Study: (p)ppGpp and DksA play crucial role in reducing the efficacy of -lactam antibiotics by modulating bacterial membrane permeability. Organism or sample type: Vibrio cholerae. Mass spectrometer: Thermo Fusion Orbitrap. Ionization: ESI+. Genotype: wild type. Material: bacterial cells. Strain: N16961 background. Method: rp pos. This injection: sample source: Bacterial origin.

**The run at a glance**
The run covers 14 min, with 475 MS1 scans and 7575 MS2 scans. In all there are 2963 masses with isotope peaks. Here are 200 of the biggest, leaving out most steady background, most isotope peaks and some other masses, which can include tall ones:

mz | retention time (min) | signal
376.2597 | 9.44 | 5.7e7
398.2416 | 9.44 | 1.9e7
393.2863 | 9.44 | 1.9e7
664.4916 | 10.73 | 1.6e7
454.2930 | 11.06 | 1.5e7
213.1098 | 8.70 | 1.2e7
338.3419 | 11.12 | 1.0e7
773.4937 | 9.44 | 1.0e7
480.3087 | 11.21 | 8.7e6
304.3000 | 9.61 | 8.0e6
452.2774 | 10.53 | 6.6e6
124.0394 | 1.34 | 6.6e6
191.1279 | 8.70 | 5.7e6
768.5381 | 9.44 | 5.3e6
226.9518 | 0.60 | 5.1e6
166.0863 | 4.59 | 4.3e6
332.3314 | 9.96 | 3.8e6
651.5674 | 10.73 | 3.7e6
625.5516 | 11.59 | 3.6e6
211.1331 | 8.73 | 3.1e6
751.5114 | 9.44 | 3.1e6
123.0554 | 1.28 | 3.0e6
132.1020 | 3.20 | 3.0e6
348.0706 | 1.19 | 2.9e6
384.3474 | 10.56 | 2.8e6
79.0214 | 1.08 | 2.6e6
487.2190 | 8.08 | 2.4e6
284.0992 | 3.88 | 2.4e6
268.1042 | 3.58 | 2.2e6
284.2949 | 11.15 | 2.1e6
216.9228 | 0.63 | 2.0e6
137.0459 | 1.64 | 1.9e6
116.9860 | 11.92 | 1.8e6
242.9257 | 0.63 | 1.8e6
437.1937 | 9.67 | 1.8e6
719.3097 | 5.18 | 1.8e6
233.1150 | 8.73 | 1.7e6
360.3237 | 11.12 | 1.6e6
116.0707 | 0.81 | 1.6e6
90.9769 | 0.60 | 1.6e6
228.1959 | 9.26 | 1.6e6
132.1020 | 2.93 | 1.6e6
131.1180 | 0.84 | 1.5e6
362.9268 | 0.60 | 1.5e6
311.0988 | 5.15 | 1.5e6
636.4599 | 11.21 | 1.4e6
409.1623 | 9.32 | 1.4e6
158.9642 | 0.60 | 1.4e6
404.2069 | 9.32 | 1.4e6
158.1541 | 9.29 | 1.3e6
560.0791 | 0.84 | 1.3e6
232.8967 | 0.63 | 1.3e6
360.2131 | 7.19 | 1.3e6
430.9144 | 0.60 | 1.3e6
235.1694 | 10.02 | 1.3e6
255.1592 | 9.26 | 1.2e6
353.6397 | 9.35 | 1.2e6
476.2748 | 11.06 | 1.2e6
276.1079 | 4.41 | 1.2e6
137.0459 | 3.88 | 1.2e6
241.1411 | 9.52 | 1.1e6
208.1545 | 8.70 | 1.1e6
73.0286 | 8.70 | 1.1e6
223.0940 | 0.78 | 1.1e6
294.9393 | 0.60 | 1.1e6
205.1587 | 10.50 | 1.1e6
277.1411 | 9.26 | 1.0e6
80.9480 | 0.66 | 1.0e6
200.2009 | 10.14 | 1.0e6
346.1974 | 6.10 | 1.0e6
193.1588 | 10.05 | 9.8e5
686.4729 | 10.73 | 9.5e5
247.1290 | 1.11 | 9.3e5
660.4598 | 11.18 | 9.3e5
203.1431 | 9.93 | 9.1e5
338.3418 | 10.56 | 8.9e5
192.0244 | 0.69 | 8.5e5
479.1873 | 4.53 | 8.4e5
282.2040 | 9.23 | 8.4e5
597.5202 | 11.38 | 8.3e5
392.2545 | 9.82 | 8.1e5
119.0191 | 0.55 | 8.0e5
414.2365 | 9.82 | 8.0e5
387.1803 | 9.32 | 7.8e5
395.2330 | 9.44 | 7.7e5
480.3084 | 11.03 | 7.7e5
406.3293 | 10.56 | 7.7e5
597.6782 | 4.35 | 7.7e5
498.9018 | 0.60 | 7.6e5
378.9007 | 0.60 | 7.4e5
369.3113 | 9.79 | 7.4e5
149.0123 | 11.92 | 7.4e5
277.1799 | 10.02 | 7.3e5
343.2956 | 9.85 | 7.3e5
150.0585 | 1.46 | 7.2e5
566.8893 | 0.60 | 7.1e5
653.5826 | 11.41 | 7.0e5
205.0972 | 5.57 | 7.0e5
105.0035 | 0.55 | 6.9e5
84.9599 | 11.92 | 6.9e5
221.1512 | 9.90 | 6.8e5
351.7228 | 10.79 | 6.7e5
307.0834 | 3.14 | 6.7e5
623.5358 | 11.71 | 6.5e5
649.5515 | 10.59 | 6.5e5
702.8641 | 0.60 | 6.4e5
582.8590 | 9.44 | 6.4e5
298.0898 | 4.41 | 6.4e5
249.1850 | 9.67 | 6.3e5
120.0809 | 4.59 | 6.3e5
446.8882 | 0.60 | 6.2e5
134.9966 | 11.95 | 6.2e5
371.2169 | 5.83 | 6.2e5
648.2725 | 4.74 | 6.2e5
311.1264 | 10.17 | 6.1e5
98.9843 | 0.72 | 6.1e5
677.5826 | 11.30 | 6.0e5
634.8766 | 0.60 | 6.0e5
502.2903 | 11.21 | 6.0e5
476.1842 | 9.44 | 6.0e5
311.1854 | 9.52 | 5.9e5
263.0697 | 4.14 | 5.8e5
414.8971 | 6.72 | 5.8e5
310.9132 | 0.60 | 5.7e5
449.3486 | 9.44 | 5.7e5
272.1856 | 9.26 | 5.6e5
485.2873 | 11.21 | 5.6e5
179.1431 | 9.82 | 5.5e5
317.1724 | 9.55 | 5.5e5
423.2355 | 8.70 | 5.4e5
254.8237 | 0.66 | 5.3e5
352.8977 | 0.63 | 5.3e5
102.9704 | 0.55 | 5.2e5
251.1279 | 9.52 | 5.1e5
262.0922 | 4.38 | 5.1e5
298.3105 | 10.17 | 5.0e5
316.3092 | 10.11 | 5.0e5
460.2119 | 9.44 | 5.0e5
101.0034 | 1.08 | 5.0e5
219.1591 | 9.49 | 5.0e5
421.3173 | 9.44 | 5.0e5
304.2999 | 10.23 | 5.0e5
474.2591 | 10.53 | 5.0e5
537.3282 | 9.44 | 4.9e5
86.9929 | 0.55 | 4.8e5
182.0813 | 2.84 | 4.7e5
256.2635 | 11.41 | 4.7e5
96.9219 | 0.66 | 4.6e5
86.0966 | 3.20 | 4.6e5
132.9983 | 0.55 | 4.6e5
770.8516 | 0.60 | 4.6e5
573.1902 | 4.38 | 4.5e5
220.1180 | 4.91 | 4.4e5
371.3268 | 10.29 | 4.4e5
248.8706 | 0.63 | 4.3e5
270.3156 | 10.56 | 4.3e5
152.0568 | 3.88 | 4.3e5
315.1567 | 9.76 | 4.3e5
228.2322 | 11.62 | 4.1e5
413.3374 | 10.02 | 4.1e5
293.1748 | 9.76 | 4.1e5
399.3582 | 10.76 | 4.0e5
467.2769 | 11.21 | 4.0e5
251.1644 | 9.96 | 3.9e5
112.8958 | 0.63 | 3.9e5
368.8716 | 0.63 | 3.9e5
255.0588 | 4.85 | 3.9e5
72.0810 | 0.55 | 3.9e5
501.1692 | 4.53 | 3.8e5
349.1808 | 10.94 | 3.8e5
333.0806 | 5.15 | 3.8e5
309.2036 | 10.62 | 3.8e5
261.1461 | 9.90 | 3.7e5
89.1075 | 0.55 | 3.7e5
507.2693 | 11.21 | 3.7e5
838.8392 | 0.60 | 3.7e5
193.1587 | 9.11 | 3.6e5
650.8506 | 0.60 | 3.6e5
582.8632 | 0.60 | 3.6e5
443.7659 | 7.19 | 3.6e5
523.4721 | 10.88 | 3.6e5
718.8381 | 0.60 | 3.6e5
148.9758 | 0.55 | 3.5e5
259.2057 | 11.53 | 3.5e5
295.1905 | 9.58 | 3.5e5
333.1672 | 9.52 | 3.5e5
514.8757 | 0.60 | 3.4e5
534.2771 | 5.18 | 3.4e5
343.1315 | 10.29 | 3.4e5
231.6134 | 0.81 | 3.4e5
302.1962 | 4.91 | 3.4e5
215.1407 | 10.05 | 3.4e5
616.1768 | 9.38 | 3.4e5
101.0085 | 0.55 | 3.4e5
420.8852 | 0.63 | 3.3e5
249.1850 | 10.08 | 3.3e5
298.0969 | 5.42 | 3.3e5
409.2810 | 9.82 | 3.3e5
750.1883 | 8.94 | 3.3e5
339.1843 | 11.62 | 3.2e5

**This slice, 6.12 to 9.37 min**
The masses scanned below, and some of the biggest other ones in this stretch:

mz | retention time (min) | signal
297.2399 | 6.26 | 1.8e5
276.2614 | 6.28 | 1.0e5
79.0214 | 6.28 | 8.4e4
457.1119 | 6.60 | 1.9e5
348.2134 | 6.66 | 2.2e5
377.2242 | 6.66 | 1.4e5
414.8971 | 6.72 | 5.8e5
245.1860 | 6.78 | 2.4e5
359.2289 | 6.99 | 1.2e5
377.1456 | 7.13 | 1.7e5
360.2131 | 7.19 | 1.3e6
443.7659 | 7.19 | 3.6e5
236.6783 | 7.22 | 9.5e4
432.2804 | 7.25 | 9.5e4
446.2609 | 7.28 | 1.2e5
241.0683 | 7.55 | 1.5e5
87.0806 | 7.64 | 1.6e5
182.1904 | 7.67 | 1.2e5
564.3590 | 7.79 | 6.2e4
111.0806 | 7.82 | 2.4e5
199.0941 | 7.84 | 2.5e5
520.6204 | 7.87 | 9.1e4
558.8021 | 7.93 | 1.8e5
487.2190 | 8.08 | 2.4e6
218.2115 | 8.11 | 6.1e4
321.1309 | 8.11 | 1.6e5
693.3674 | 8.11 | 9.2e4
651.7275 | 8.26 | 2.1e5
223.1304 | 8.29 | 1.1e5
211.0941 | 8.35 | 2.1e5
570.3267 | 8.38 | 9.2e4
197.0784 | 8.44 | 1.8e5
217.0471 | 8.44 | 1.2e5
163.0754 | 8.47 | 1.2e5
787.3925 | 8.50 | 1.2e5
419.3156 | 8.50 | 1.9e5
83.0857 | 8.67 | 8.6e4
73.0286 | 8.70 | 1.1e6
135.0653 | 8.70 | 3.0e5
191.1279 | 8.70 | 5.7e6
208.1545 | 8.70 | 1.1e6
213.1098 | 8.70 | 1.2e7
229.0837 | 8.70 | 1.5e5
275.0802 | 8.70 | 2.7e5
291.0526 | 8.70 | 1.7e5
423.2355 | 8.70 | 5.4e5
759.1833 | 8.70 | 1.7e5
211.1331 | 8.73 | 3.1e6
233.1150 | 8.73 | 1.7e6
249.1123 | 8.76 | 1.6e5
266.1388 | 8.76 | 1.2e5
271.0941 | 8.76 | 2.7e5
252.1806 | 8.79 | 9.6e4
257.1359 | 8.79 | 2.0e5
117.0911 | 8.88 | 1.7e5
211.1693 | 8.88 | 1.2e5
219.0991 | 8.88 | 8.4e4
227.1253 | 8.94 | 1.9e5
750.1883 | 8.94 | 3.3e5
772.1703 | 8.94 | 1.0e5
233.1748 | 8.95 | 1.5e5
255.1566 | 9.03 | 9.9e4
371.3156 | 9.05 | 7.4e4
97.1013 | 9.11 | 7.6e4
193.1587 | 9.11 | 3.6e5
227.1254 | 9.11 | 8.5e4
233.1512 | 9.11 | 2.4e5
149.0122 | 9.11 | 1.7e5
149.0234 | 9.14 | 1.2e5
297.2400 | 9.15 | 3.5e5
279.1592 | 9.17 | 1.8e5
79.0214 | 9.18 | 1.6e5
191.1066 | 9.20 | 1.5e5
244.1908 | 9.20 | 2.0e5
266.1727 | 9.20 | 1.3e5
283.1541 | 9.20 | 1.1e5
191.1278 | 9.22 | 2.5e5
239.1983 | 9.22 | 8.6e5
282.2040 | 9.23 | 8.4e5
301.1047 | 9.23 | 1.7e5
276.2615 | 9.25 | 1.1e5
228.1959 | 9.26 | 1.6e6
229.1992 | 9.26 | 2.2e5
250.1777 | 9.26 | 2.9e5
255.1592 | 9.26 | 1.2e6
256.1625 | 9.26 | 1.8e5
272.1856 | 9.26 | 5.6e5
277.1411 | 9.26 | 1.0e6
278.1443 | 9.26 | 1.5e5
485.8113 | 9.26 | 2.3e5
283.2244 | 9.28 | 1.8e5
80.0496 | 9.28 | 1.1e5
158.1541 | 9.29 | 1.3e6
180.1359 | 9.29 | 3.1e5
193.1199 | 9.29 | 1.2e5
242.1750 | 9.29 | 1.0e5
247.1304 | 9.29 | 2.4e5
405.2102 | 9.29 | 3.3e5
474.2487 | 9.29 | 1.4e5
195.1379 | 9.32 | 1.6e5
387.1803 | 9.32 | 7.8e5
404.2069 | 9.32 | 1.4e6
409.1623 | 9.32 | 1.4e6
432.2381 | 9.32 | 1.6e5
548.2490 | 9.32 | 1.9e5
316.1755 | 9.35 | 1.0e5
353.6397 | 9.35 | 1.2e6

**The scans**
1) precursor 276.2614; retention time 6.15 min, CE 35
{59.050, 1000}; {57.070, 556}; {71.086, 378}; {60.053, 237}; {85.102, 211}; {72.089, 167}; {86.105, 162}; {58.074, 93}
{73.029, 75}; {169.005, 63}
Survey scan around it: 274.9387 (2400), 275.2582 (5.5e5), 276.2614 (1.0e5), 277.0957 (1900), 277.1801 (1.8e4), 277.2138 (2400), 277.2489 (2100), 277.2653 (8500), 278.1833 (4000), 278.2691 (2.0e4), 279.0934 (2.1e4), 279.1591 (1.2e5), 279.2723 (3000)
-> Ion C16H35O3+, likely [M+H]+ of C16H34O3; structure open. The selected precursor is its M+1 isotope peak.

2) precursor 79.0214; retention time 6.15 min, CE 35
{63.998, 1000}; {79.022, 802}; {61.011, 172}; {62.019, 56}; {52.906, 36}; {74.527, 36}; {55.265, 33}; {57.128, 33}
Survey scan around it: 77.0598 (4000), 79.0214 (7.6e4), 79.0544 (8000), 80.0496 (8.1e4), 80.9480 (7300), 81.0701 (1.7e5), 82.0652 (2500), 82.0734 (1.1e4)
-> Dimethyl sulfoxide, C[S+](C)[O-]; C2H6OS, [M+H]+. No standard was run.
Structure candidates for C2H6OS [M+H]+, most likely first: Dimethyl sulfoxide, C[S+](C)[O-], p=0.90 | other, p=0.10
Peaks: 61.011 = C2H5S+ loss of H2O | 79.022 = precursor

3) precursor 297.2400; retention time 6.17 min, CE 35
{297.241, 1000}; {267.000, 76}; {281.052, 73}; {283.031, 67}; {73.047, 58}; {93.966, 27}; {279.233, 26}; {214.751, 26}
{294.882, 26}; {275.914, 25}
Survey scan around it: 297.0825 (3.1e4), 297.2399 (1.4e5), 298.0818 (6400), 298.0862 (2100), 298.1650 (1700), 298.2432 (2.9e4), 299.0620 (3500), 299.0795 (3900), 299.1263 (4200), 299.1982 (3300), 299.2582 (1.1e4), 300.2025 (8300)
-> Ion formula C16H34NaO3+; adduct and structure open. This ion alone may not settle the call.

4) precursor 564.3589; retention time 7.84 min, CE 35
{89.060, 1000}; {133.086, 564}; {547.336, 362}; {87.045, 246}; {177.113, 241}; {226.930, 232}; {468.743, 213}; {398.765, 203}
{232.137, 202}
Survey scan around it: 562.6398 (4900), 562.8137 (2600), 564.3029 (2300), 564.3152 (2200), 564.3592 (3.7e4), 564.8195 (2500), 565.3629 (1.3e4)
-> dodecaethylene glycol, OCCOCCOCCOCCOCCOCCOCCOCCOCCOCCOCCOCCO; C24H50O13, [M+NH4]+. No standard was run. Likely class: Organooxygen compounds.
Structure candidates for C24H50O13 [M+NH4]+, most likely first: dodecaethylene glycol, OCCOCCOCCOCCOCCOCCOCCOCCOCCOCCOCCOCCO, p=0.93 | other, p=0.07
Peaks: 87.045 = C4H7O2+ | 89.060 = C4H9O2+ from *CCOCCO | 133.086 = C6H13O3+ from *CCOCCOCCO | 177.113 = C8H17O4+ from *CCOCCOCCOCCO | 547.336 = C24H51O13+ loss of NH3

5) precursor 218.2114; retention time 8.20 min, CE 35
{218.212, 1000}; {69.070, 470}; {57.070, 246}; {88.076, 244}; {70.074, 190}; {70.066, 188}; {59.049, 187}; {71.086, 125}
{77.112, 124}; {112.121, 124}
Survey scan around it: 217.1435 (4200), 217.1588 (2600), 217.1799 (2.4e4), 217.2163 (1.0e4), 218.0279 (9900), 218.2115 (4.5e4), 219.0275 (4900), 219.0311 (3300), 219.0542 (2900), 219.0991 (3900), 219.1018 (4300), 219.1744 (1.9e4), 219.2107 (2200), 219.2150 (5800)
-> Ion formula C12H28NO2+; adduct and structure open.
Structure candidates, most likely first: 2-[2-hydroxyethyl(octyl)amino]ethanol, CCCCCCCCN(CCO)CCO as [M+H]+, p=0.09 | Dodecanoic acid, CCCCCCCCCCCC(=O)O as [M+NH4]+, p=0.06 | other, p=0.85
Peaks: 57.070 = C4H9+ | 59.049 = C3H7O+ | 69.070 = C5H9+ | 70.066 = C4H8N+ | 71.086 = C5H11+ | 88.076 = C4H10NO+ | 218.212 = precursor

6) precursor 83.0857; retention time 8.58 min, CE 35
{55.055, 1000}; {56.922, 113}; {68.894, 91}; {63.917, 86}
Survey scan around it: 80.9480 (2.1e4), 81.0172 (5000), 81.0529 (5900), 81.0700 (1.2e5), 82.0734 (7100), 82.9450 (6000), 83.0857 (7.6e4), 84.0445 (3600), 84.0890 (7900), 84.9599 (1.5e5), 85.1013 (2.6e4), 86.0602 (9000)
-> Ion formula C6H11+; adduct and structure open.
Peaks: 55.055 = C4H7+ loss of C2H4

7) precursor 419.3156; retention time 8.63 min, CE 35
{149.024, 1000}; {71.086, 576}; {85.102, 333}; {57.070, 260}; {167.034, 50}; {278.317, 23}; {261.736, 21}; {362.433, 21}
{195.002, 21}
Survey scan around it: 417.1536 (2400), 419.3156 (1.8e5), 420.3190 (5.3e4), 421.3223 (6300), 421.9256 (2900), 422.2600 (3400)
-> Formula C26H42O4 ([M+H]+), rings plus double bonds: 6. No structure assigned.
Peaks: 57.070 = C4H9+ | 71.086 = C5H11+ | 85.102 = C6H13+ | 149.024 = C8H5O3+ | 167.034 = C8H7O4+

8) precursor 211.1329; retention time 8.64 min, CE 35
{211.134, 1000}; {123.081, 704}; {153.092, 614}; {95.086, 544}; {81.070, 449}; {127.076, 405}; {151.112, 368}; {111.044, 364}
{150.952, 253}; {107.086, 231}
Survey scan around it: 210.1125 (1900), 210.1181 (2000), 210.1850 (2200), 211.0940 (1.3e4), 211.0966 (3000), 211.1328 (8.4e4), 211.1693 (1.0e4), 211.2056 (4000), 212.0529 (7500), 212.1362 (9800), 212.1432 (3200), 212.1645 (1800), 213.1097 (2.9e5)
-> Ion C12H19O3+, likely [M+H]+ of C12H18O3; structure open.
Peaks: 81.070 = C6H9+ | 95.086 = C7H11+ | 107.086 = C8H11+ | 111.044 = C6H7O2+ | 123.081 = C8H11O+ loss of C4H8O2 | 127.076 = C7H11O2+ loss of C5H8O | 151.112 = C10H15O+ loss of C2H4O2 | 153.092 = C9H13O2+ loss of C3H6O | 211.134 = precursor

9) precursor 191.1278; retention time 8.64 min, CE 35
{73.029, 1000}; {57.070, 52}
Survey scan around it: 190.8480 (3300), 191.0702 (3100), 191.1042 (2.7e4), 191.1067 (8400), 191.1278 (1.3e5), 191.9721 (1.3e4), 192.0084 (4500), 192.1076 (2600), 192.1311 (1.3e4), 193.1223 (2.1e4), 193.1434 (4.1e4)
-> Ion C9H19O4+, likely [M+H]+ of C9H18O4; structure open. Likely class: Carboxylic acids and derivatives.
Structure candidates for C9H18O4 [M+H]+, most likely first: 2-(2-butoxyethoxy)ethyl formate, CCCCOCCOCCOC=O, p=0.26 | other, p=0.74
Peaks: 57.070 = C4H9+ | 73.029 = C3H5O2+

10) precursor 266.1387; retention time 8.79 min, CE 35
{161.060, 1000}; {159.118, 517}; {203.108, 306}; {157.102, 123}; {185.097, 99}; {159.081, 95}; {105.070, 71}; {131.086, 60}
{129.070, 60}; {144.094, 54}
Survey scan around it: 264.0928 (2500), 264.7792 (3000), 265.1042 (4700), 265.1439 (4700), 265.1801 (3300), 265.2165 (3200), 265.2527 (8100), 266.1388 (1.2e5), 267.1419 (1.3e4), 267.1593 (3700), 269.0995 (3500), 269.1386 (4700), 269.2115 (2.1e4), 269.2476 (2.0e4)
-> Ion C14H20NO4+, likely [M+NH4]+ of C14H16O4; structure open.
Peaks: 105.070 = C8H9+ | 129.070 = C10H9+ | 131.086 = C10H11+ | 157.102 = C12H13+ | 159.081 = C11H11O+ | 159.118 = C12H15+ | 161.060 = C10H9O2+ | 185.097 = C13H13O+ | 203.108 = C13H15O2+ loss of CH5NO2

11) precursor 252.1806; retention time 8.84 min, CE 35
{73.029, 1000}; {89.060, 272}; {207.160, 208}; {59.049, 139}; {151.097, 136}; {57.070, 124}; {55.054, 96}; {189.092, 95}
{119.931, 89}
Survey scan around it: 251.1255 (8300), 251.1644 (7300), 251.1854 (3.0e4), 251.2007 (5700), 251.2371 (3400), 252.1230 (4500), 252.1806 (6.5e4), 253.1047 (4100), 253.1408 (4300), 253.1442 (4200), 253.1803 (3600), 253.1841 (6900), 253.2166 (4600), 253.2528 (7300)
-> Ion formula C11H26NO5+; adduct and structure open. Likely class: Carboxylic acids and derivatives.
Peaks: 55.054 = C4H7+ | 57.070 = C4H9+ | 59.049 = C3H7O+ | 73.029 = C3H5O2+ | 89.060 = C4H9O2+ | 151.097 = C6H15O4+ | 207.160 = C10H23O4+ loss of CH3NO

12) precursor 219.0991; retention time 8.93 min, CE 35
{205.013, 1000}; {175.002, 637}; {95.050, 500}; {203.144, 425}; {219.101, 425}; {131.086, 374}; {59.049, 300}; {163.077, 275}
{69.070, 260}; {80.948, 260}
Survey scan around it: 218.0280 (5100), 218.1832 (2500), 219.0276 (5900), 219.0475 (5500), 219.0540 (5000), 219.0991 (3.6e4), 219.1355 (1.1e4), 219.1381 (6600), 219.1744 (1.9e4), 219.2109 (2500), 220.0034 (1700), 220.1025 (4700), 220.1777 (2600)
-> Small ions: 95.050 C6H7O+, 69.070 C5H9+, 59.049 C3H7O+. Formula: undetermined. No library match. The spectrum may be mixed.

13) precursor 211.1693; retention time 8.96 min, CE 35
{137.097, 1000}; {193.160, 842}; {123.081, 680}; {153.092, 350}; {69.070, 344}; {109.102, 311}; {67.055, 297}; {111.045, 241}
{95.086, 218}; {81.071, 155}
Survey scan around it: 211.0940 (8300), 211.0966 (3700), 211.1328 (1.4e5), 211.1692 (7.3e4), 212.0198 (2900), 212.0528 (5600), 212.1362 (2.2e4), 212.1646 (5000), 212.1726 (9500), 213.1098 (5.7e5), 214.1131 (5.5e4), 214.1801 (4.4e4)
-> Ion C13H23O2+, likely [M+H]+ of C13H22O2; structure open.
Peaks: 67.055 = C5H7+ | 69.070 = C5H9+ | 81.071 = C6H9+ | 95.086 = C7H11+ | 109.102 = C8H13+ | 111.045 = C6H7O2+ | 123.081 = C8H11O+ loss of C5H12O | 137.097 = C9H13O+ loss of C4H10O | 153.092 = C9H13O2+ loss of C4H10 | 193.160 = C13H21O+ loss of H2O

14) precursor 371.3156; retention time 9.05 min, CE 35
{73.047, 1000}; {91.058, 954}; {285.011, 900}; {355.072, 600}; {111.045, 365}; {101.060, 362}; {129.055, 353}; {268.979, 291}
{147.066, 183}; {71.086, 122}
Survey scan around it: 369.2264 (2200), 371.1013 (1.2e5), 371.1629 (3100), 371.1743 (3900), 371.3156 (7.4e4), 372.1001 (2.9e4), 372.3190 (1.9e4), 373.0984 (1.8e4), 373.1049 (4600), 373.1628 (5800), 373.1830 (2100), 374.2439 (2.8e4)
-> Ion formula C22H43O4+; adduct and structure open. Some main peaks are unassigned, so the spectrum may be mixed. The spectrum may be mixed.

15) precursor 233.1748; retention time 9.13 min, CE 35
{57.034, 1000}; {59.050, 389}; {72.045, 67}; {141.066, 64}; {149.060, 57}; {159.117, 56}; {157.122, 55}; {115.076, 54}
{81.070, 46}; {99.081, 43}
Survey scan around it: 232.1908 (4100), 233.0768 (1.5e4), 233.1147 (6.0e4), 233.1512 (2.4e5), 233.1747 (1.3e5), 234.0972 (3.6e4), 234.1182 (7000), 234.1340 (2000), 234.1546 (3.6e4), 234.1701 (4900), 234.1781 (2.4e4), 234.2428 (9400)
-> Ion C12H25O4+, likely [M+H]+ of C12H24O4; structure open. The spectrum may be mixed.
Peaks: 57.034 = C3H5O+ | 59.050 = C3H7O+ | 81.070 = C6H9+ | 99.081 = C6H11O+ | 115.076 = C6H11O2+ | 157.122 = C9H17O2+ loss of C3H8O2

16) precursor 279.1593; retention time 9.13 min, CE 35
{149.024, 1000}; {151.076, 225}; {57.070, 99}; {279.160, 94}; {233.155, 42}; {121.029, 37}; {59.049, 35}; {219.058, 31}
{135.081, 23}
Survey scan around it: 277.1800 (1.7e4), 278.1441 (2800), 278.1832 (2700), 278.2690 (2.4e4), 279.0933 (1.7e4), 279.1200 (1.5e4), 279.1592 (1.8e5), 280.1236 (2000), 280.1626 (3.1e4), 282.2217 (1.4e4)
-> Likely Dibutyl phthalate, CCCCOC(=O)c1ccccc1C(=O)OCCCC or a close isomer (C16H22O4, [M+H]+). Likely class: Benzene and substituted derivatives.
Peaks: 57.070 = C4H9+ | 149.024 = C8H5O3+ | 151.076 = C9H11O2+ | 233.155 = C15H21O2+ loss of CH2O2 | 279.160 = precursor

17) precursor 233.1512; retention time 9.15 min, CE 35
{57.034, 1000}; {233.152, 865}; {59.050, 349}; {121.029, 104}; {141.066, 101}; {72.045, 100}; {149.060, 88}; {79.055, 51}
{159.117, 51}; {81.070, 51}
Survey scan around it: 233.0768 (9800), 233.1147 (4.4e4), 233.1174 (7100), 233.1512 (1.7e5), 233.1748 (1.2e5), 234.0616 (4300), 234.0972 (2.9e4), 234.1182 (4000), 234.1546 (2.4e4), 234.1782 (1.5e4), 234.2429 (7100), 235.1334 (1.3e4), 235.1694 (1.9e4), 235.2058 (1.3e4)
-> Tentative composition C13H22NaO2+. This ion alone may not settle the call. The spectrum may be mixed.
Peaks: 57.034 = C3H5O+ | 59.050 = C3H7O+ | 79.055 = C6H7+ | 81.070 = C6H9+ | 159.117 = C12H15+ | 233.152 = precursor

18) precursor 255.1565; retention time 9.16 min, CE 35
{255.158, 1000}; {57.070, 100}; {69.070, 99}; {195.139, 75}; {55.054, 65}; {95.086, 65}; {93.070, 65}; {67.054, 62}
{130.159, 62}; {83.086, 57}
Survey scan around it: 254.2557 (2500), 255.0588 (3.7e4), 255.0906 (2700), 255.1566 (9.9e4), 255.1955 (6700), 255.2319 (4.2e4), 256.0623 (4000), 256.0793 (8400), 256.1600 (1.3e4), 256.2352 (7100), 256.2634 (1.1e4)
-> Ion C12H24NaO4+, likely [M+Na]+ of C12H24O4; structure open. This scan alone may not settle the call.
Peaks: 55.054 = C4H7+ | 57.070 = C4H9+ | 67.054 = C5H7+ | 69.070 = C5H9+ | 83.086 = C6H11+ | 93.070 = C7H9+ | 95.086 = C7H11+ | 195.139 = C12H19O2+ | 255.158 = precursor

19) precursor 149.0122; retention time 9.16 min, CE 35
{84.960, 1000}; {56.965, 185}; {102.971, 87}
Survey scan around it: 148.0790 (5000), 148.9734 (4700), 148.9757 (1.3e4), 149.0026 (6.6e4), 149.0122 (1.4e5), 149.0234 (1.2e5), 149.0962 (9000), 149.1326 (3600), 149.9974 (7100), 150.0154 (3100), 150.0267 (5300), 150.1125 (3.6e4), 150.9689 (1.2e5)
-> Probably not a sample metabolite as such: calcium adduct ion, CaC3H9O4+. The spectrum may be mixed.

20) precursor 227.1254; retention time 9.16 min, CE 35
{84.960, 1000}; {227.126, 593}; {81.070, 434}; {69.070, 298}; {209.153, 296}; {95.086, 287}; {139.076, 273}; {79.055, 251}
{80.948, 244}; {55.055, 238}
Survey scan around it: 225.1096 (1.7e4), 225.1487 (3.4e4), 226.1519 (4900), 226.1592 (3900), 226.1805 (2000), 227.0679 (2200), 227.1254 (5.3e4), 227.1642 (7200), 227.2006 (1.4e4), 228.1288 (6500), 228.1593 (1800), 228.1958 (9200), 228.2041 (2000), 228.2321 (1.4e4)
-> Tentative composition C10H20NaO4+. The call may need more than this one scan.
Peaks: 55.055 = C4H7+ | 69.070 = C5H9+ | 79.055 = C6H7+ | 81.070 = C6H9+ | 95.086 = C7H11+ | 139.076 = C8H11O2+ | 227.126 = precursor

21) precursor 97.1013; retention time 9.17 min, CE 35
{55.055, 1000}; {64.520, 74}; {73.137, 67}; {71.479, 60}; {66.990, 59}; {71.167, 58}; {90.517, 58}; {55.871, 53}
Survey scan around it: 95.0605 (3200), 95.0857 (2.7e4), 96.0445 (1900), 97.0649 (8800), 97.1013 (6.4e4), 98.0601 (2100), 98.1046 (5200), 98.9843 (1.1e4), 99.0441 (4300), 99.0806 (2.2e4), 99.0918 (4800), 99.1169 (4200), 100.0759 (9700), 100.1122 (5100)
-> Tentative composition C7H13+. Possibly formed in the source.
Peaks: 55.055 = C4H7+ loss of C3H6

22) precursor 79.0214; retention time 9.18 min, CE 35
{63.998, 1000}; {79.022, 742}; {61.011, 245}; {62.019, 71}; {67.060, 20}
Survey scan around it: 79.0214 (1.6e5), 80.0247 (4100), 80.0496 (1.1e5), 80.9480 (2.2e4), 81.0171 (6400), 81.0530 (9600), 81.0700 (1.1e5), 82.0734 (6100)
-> Dimethyl sulfoxide, C[S+](C)[O-]; C2H6OS, [M+H]+. No standard was run.
Structure candidates for C2H6OS [M+H]+, most likely first: Dimethyl sulfoxide, C[S+](C)[O-], p=0.90 | other, p=0.10
Peaks: 61.011 = C2H5S+ loss of H2O | 79.022 = precursor

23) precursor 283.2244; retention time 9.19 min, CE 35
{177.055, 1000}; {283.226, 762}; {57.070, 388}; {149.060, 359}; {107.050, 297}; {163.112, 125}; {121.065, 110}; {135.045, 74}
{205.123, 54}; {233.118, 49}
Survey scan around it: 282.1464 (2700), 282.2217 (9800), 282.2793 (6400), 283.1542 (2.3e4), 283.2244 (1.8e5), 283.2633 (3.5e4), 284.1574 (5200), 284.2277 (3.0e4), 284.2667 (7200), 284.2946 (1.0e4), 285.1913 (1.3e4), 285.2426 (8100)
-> Ion formula C15H32NaO3+; adduct and structure open. This ion alone may not settle the call.

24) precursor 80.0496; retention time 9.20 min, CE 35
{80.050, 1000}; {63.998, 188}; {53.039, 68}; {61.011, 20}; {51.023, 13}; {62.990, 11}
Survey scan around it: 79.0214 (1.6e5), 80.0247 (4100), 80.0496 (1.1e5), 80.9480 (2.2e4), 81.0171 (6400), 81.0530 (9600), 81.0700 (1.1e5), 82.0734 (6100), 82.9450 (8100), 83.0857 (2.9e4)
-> Tentative composition C5H6N+.

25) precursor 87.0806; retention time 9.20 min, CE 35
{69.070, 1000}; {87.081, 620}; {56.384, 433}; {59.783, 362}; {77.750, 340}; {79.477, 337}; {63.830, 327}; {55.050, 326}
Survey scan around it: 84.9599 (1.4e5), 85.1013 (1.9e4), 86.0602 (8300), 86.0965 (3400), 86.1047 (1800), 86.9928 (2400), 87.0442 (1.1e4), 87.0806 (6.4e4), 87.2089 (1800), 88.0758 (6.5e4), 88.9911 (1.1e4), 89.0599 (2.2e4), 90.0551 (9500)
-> Ion formula C5H11O+; adduct and structure open. This scan alone may not settle the call. Some main peaks are unassigned, so the spectrum may be mixed.

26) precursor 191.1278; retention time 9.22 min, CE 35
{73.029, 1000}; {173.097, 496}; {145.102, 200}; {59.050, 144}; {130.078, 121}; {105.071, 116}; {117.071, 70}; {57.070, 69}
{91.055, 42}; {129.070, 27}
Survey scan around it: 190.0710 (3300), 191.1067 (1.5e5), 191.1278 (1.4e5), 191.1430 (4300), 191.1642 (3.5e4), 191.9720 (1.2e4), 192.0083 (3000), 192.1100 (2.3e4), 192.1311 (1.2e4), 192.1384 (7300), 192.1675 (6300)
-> Tentative composition C9H19O4+. The call may need more than this one scan. The spectrum may be mixed.
Structure candidates for C9H18O4 [M+H]+, most likely first: 2-(2-butoxyethoxy)ethyl formate, CCCCOCCOCCOC=O, p=0.19 | other, p=0.81
Peaks: 57.070 = C4H9+ | 59.050 = C3H7O+ | 73.029 = C3H5O2+ | 91.055 = C7H7+ | 105.071 = C8H9+

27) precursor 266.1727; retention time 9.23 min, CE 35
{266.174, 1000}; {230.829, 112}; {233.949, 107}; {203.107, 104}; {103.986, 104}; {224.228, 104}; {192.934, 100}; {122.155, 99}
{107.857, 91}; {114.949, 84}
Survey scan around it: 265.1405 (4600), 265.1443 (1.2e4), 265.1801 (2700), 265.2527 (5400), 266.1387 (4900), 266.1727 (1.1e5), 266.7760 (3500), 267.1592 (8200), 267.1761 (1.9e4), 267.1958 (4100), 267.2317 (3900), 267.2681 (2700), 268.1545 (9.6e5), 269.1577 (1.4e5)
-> Ion formula C13H25NNaO3+; adduct and structure open. This ion alone may not settle the call.

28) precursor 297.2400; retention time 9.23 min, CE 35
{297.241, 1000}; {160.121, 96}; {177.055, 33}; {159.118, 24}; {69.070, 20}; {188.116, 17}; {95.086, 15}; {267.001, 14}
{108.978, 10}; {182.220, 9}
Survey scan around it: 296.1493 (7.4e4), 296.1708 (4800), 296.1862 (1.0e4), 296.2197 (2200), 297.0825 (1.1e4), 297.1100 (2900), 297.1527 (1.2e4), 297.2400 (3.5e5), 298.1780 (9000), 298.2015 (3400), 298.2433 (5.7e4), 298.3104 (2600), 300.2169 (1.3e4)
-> Ion formula C16H34NaO3+; adduct and structure open. This ion alone may not settle the call.

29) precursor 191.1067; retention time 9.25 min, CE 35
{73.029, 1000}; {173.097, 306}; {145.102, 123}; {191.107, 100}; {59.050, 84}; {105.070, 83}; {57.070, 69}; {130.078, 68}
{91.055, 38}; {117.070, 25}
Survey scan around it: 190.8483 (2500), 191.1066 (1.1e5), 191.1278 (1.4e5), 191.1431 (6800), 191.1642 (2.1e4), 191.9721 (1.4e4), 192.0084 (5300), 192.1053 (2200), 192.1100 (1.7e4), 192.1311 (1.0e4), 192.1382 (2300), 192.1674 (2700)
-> Ion formula C12H15O2+; adduct and structure open.
Peaks: 57.070 = C4H9+ | 59.050 = C3H7O+ | 73.029 = C3H5O2+ | 105.070 = C8H9+ loss of C4H6O2 | 145.102 = C11H13+ loss of CH2O2 | 173.097 = C12H13O+ loss of H2O | 191.107 = precursor

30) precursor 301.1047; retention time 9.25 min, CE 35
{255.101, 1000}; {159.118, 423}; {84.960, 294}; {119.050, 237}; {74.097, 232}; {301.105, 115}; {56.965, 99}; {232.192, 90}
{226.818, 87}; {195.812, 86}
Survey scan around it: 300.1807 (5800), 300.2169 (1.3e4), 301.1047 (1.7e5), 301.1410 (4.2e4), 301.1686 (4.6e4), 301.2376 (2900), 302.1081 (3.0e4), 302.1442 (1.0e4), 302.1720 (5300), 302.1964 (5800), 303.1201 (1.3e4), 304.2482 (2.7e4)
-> Precursor loses CH2O2 to 255.101. Small ions: 159.118 C12H15+, 74.097 C4H12N+. Formula: undetermined. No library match.

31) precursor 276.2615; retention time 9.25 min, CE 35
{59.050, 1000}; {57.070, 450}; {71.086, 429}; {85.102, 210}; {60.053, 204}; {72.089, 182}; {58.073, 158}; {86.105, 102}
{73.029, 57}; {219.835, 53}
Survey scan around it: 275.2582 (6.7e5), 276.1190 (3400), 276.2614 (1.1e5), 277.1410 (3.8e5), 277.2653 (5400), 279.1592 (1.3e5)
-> Ion C16H35O3+, likely [M+H]+ of C16H34O3; structure open. The selected precursor is its M+1 isotope peak.

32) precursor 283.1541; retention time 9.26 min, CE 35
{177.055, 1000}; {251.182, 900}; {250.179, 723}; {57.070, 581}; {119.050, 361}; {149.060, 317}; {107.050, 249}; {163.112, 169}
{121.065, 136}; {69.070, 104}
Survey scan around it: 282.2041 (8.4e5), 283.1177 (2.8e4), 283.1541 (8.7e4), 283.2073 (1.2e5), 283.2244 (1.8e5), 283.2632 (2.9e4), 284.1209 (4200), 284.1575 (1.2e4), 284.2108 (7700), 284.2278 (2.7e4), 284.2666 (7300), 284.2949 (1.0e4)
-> Tentative composition C15H23O5+. The spectrum may be mixed.

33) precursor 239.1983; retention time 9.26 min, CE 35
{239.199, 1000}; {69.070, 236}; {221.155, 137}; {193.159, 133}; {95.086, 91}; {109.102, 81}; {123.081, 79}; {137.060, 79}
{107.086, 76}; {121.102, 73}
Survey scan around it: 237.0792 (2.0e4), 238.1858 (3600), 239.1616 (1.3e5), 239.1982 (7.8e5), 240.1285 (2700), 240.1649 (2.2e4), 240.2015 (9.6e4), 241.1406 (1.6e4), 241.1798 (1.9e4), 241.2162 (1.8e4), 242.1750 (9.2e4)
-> Formula: undetermined. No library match.

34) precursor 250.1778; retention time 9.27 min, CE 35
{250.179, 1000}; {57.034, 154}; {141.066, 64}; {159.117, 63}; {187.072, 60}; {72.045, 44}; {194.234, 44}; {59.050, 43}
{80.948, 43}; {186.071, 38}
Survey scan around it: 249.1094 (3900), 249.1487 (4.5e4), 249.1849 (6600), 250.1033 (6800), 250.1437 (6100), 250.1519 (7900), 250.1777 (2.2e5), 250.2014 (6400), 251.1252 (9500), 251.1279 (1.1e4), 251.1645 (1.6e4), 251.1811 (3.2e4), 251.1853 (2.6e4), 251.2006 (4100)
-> Ion C13H25NNaO2+, likely [M+Na]+ of C13H25NO2; structure open. This ion alone may not settle the call.
Peaks: 57.034 = C3H5O+ | 59.050 = C3H7O+ | 72.045 = C3H6NO+ | 159.117 = C12H15+ | 250.179 = precursor

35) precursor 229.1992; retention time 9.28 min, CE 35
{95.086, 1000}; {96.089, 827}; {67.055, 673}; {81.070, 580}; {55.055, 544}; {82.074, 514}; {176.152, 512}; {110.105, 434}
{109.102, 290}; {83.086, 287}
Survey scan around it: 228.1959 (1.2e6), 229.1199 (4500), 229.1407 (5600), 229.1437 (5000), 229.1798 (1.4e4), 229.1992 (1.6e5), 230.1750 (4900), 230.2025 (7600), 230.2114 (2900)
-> Ion formula C13H26NO2+; adduct and structure open. The selected precursor is its M+1 isotope peak.

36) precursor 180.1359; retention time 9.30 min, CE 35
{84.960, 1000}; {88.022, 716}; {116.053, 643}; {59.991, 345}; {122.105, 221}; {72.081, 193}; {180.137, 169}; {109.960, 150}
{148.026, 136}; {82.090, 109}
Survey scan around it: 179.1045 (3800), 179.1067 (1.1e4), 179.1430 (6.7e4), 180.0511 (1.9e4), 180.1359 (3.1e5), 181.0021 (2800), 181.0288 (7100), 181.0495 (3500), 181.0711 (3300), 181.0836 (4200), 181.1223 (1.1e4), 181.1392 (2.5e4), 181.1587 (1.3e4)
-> Ion formula C9H19NNaO+; adduct and structure open. This ion alone may not settle the call. Some main peaks are unassigned, so the spectrum may be mixed.

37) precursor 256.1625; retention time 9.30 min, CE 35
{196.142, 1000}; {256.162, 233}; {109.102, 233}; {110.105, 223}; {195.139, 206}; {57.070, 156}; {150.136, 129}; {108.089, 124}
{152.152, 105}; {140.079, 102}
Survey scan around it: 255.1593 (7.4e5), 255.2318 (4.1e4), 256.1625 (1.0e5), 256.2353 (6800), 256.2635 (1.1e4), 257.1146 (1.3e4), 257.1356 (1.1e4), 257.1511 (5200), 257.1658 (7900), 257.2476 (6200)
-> Ion formula C14H23O4+; adduct and structure open. The selected precursor is its M+1 isotope peak.

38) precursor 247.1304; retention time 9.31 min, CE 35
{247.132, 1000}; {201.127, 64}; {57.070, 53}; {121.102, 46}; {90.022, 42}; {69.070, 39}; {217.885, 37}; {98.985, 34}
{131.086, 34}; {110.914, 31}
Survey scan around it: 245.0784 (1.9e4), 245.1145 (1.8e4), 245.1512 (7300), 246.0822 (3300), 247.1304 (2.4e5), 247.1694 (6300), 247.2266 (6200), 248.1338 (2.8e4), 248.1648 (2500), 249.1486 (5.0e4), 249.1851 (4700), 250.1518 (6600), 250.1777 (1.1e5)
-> Tentative composition C13H20NaO3+.
Peaks: 57.070 = C4H9+ | 69.070 = C5H9+ | 121.102 = C9H13+ | 131.086 = C10H11+ | 201.127 = C12H18NaO+ loss of CH2O2 | 247.132 = precursor

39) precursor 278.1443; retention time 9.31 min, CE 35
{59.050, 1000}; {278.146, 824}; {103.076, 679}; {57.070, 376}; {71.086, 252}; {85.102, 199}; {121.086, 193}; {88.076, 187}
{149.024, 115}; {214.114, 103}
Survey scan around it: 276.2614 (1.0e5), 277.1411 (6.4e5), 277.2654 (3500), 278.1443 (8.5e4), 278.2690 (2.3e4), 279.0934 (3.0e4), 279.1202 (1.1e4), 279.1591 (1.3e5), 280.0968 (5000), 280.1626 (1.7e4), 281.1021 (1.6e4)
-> Small ions: 121.086 C5H13O3+, 103.076 C5H11O2+, 88.076 C4H10NO+, 85.102 C6H13+, 71.086 C5H11+, 59.050 C3H7O+, 57.070 C4H9+. Formula: undetermined. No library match.

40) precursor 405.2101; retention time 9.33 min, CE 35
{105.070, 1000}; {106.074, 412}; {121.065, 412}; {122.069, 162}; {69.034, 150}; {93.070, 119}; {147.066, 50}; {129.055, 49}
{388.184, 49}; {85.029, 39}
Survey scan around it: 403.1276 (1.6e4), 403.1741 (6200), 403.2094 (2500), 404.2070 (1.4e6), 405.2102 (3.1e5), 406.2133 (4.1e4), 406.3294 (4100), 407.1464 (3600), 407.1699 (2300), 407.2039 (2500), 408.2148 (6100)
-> Ion C22H30NO6+, likely [M+NH4]+ of C22H26O6; structure open. The selected precursor is its M+1 isotope peak.

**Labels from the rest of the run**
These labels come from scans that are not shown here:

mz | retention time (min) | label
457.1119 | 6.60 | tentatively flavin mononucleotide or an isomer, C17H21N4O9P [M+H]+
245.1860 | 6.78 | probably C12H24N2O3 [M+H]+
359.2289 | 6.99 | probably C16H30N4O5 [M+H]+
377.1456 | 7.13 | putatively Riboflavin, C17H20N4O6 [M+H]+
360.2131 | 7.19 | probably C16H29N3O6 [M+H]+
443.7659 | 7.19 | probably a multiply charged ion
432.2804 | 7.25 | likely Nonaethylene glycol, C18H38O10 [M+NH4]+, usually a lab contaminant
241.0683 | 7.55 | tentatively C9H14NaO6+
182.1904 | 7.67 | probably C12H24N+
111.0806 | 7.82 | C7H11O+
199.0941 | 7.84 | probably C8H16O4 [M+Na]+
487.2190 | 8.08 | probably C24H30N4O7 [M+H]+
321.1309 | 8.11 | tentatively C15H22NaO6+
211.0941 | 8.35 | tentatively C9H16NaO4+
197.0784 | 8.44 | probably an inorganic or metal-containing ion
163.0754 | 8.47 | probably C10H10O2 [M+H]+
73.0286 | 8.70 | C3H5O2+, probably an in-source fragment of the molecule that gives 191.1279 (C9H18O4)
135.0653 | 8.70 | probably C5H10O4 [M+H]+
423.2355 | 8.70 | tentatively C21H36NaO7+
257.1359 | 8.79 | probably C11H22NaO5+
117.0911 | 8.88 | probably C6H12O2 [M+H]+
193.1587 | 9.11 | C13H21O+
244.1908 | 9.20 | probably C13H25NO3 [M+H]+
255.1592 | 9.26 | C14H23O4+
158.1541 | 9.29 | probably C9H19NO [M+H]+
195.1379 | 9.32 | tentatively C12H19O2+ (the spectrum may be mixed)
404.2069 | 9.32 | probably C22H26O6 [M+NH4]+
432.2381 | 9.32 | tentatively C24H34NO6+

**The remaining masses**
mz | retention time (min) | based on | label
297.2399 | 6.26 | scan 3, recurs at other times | probably C16H34NaO3+ (perhaps background, or a peak's tail)
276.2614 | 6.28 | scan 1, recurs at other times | perhaps an isotope peak of C16H35O3+ (perhaps background, or a peak's tail)
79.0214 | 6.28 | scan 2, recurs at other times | Dimethyl sulfoxide, C2H6OS [M+H]+, usually a lab contaminant (perhaps background, or a peak's tail)
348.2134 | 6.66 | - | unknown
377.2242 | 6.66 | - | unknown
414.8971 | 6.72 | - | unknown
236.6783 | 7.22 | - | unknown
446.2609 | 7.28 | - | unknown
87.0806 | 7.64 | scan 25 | probably C5H11O+ (the spectrum may be mixed)
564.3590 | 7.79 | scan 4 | dodecaethylene glycol, C24H50O13 [M+NH4]+, usually a lab contaminant
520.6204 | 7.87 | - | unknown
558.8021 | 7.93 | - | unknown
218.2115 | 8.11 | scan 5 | C12H28NO2+
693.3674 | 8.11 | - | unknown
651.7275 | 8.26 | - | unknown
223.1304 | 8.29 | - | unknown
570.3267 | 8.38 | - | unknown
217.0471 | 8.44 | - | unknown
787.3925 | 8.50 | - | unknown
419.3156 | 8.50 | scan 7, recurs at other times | probably C26H42O4 [M+H]+ (perhaps background, or a peak's tail)
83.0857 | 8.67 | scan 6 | C6H11+
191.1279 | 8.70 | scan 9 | probably C9H18O4 [M+H]+
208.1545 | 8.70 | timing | probably [M+NH4]+ of the molecule that gives 191.1279 (C9H18O4)
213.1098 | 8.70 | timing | probably [M+Na]+ of the molecule that gives 191.1279 (C9H18O4)
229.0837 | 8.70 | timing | probably [M+K]+ of the molecule that gives 191.1279 (C9H18O4)
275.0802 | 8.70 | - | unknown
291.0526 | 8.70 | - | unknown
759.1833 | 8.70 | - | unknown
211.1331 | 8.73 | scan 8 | probably C12H18O3 [M+H]+
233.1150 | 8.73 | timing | probably [M+Na]+ of the molecule that gives 211.1331 (C12H18O3)
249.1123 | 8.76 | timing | probably [M+H]+ of the molecule that gives 266.1388 (C14H16O4)
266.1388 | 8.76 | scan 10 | probably C14H16O4 [M+NH4]+
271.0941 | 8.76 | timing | probably [M+Na]+ of the molecule that gives 266.1388 (C14H16O4)
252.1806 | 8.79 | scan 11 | C11H26NO5+
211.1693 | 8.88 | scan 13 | probably C13H22O2 [M+H]+
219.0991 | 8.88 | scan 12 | unknown
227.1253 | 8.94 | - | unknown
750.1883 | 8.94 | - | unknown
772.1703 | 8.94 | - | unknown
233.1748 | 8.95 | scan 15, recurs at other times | probably C12H24O4 [M+H]+ (the spectrum may be mixed) (perhaps background, or a peak's tail)
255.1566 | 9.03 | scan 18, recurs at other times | probably C12H24O4 [M+Na]+ (perhaps background, or a peak's tail)
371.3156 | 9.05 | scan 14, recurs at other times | probably C22H43O4+ (the spectrum may be mixed) (perhaps background, or a peak's tail)
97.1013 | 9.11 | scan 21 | tentatively C7H13+
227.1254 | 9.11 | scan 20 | tentatively C10H20NaO4+
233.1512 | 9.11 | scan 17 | tentatively C13H22NaO2+ (the spectrum may be mixed)
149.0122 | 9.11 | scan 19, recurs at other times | probably a calcium adduct ion (perhaps background, or a peak's tail)
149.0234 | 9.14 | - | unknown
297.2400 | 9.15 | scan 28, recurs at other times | probably C16H34NaO3+ (perhaps background, or a peak's tail)
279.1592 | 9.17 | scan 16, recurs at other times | likely Dibutyl phthalate or an isomer, C16H22O4 [M+H]+, usually a lab contaminant (perhaps background, or a peak's tail)
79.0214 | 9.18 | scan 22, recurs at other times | Dimethyl sulfoxide, C2H6OS [M+H]+, usually a lab contaminant (perhaps background, or a peak's tail)
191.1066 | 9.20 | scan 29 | C12H15O2+
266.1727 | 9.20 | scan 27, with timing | probably [M+Na]+ of the molecule that gives 244.1908 (C13H25NO3)
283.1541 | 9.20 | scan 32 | tentatively C15H23O5+ (the spectrum may be mixed)
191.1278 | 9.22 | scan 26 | tentatively C9H19O4+ (the spectrum may be mixed)
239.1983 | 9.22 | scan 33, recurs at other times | unknown (perhaps background, or a peak's tail)
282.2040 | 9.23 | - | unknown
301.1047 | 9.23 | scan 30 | unknown
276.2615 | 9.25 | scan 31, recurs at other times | perhaps an isotope peak of C16H35O3+ (perhaps background, or a peak's tail)
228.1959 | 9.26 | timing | probably [M+H]+ of the molecule that gives 250.1777 (C13H25NO2)
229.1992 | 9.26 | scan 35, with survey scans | probably an isotope peak of 228.1959
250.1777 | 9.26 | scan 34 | probably C13H25NO2 [M+Na]+
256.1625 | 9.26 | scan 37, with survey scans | probably an isotope peak of 255.1592
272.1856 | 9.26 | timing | probably [M+NH4]+ of the molecule that gives 255.1592 (C14H22O4)
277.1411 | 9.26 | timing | probably [M+Na]+ of the molecule that gives 255.1592 (C14H22O4)
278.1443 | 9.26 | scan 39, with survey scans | probably an isotope peak of 277.1411
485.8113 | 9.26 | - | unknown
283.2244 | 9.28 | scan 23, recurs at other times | probably C15H32NaO3+ (perhaps background, or a peak's tail)
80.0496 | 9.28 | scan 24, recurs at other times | tentatively C5H6N+ (perhaps background, or a peak's tail)
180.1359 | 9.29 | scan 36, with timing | probably [M+Na]+ of the molecule that gives 158.1541 (C9H19NO)
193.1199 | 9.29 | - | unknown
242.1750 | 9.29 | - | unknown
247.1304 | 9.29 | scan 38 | tentatively C13H20NaO3+
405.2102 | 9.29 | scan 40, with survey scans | probably an isotope peak of 404.2069
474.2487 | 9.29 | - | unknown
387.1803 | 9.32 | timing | probably [M+H]+ of the molecule that gives 404.2069 (C22H26O6)
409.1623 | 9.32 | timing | probably [M+Na]+ of the molecule that gives 404.2069 (C22H26O6)
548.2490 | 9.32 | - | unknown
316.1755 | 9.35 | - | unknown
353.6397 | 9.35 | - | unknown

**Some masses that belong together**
- At 8.70 min, 5 masses probably come from one molecule, C9H18O4: 191.1279 [M+H]+, 213.1098 [M+Na]+, 208.1545 [M+NH4]+, 229.0837 [M+K]+ and 73.0286 fragment.
- At 8.73 min, 2 masses probably come from one molecule, C12H18O3: 211.1331 [M+H]+ and 233.1150 [M+Na]+.
- At 8.76 min, 3 masses probably come from one molecule, C14H16O4: 266.1388 [M+NH4]+, 249.1123 [M+H]+ and 271.0941 [M+Na]+.
- At 9.20 min, 2 masses probably come from one molecule, C13H25NO3: 244.1908 [M+H]+ and 266.1727 [M+Na]+.
- At 9.26 min, 2 masses probably come from one molecule, C13H25NO2: 250.1777 [M+Na]+ and 228.1959 [M+H]+.
- At 9.26 min, 3 masses probably come from one molecule, C14H22O4: 255.1592 [M+H]+, 277.1411 [M+Na]+ and 272.1856 [M+NH4]+.
- At 9.29 min, 2 masses probably come from one molecule, C9H19NO: 158.1541 [M+H]+ and 180.1359 [M+Na]+.
- At 9.32 min, 3 masses probably come from one molecule, C22H26O6: 404.2069 [M+NH4]+, 387.1803 [M+H]+ and 409.1623 [M+Na]+.